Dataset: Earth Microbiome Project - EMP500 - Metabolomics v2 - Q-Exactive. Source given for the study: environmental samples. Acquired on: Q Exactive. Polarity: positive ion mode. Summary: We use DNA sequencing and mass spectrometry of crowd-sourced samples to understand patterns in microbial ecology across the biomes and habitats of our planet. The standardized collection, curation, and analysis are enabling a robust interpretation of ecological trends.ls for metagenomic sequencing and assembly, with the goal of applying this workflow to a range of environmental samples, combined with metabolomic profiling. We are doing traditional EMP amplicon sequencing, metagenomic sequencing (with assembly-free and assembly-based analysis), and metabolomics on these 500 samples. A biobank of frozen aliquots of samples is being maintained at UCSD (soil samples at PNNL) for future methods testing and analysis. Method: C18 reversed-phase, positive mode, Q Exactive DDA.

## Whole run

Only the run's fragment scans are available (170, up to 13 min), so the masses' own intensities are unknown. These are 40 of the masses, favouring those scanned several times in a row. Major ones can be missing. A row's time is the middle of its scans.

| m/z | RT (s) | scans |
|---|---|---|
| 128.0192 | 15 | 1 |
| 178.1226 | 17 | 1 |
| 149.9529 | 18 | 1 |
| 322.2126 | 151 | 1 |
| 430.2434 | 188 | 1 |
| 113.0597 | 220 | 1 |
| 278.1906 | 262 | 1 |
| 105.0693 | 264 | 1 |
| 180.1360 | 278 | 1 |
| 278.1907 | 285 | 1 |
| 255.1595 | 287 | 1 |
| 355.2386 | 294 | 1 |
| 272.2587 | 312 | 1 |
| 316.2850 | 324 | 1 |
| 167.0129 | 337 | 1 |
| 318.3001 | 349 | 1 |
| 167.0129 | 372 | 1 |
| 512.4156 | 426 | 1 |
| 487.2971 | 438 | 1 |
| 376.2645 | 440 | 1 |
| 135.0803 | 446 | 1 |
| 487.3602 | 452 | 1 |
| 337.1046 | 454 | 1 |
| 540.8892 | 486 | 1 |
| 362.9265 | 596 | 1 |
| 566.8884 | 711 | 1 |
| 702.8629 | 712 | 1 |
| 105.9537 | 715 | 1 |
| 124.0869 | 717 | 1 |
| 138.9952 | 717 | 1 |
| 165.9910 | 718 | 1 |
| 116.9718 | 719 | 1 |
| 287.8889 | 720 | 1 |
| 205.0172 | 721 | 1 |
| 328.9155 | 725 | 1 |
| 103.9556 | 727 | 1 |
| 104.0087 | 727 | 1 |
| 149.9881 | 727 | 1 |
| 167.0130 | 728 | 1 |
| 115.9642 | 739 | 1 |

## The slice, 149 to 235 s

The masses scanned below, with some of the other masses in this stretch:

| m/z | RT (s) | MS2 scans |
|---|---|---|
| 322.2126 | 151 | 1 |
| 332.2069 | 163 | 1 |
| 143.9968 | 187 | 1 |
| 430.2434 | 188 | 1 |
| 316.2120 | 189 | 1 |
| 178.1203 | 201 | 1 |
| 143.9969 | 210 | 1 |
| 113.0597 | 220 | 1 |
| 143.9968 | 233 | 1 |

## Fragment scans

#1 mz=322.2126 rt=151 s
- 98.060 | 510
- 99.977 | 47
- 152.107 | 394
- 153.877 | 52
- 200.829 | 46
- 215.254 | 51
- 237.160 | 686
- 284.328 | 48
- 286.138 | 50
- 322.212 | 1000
C17H28N3O3+; most likely C17H27N3O3 as [M+H]+. No structure assigned. Estimated probability 0.72.
Peak assignments:
98.060: C5H8NO+
152.107: C9H14NO+
237.160: C13H21N2O2+
322.212: C17H28N3O3+ (precursor)

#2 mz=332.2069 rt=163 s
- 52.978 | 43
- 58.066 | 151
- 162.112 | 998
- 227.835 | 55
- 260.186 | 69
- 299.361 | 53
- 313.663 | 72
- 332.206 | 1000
Candidate ion formulas, none certain: C16H30NO6+ 0.62. If C16H30NO6+: assigned ions: 260.186 C13H26NO4+, 162.112 C7H16NO3+, 58.066 C3H8N+. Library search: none.

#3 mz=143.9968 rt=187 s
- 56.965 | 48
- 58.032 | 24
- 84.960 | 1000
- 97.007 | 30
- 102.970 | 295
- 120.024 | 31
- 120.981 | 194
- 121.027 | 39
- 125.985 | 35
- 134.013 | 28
Reads as inorganic or metal-containing ion. Estimated probability 0.80.

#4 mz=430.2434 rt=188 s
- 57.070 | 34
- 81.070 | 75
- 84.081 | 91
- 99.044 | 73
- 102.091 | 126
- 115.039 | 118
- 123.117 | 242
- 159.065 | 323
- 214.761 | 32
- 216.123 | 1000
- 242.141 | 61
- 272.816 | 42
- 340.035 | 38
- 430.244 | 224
[M+H]+ of C21H35NO8, probably COC(=O)CCC(=O)OCCN1C(C)(C)CC(OC(=O)CCC(=O)OC)CC1(C)C. Estimated probability 0.77. Likely class: Carboxylic acids and derivatives.
Ranked candidates for C21H35NO8 [M+H]+:
0.77 COC(=O)CCC(=O)OCCN1C(C)(C)CC(OC(=O)CCC(=O)OC)CC1(C)C
0.23 something else
Peak assignments:
81.070: C6H9+
84.081: C5H10N+ tetrahydropyridinium (piperidine type)
99.044: C5H7O2+
102.091: C5H12NO+
115.039: C5H7O3+ from *C(=O)CCC(=O)OC
123.117: C9H15+
159.065: C7H11O4+ from *CCOC(=O)CCC(=O)OC
216.123: C10H18NO4+
430.244: C21H36NO8+ (precursor)

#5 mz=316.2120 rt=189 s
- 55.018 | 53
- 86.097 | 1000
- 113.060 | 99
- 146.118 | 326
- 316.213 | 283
C16H30NO5+; most likely C16H29NO5 as [M+H]+. No structure assigned. This scan alone may not settle the call. Estimated probability 0.83.
Ranked candidates for C16H29NO5 [M+H]+:
0.08 CC(C)CC(NC(=O)CCCCCCCCC(=O)O)C(=O)O (in silico)
0.04 CCC(C)C(NC(=O)CCCCCCCCC(=O)O)C(=O)O (in silico)
0.88 something else
Peak assignments:
55.018: C3H3O+
86.097: C5H12N+
113.060: C6H9O2+
146.118: C7H16NO2+
316.213: C16H30NO5+ (precursor)

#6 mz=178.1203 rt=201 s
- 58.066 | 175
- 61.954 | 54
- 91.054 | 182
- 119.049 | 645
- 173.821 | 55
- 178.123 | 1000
C11H16NO+; most likely C11H15NO as [M+H]+. No structure assigned. Estimated probability 0.87.
Peak assignments:
58.066: C3H8N+
91.054: C7H7+
119.049: C8H7O+
178.123: C11H16NO+ (precursor)

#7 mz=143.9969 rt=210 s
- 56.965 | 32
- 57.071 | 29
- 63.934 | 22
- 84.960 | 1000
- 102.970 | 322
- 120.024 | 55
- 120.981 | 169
Probably not a sample metabolite as such: calcium adduct ion, CaC4H5N2Na+. Estimated probability 0.80.

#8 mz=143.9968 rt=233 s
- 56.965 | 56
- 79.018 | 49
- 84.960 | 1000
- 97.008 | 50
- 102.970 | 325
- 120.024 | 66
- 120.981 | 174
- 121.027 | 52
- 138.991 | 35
Probably not a sample metabolite as such: calcium adduct ion, CaC4H5N2Na+. Estimated probability 0.80.

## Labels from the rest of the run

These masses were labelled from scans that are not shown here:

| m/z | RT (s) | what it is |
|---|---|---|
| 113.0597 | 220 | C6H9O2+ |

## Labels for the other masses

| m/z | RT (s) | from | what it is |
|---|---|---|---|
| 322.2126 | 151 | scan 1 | probably C17H27N3O3 [M+H]+ |
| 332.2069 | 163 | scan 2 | unassigned |
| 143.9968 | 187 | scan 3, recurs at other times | probably an inorganic or metal-containing ion (perhaps background, or a peak's tail) |
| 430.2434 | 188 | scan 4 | likely COC(=O)CCC(=O)OCCN1C(C)(C)CC(OC(=O)CCC(=O)OC)CC1(C)C, C21H35NO8 [M+H]+, usually a lab contaminant |
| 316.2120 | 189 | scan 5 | probably C16H29NO5 [M+H]+ |
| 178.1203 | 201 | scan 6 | probably C11H15NO [M+H]+ |
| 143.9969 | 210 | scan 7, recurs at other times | probably a calcium adduct ion (perhaps background, or a peak's tail) |
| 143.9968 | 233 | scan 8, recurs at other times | probably a calcium adduct ion (perhaps background, or a peak's tail) |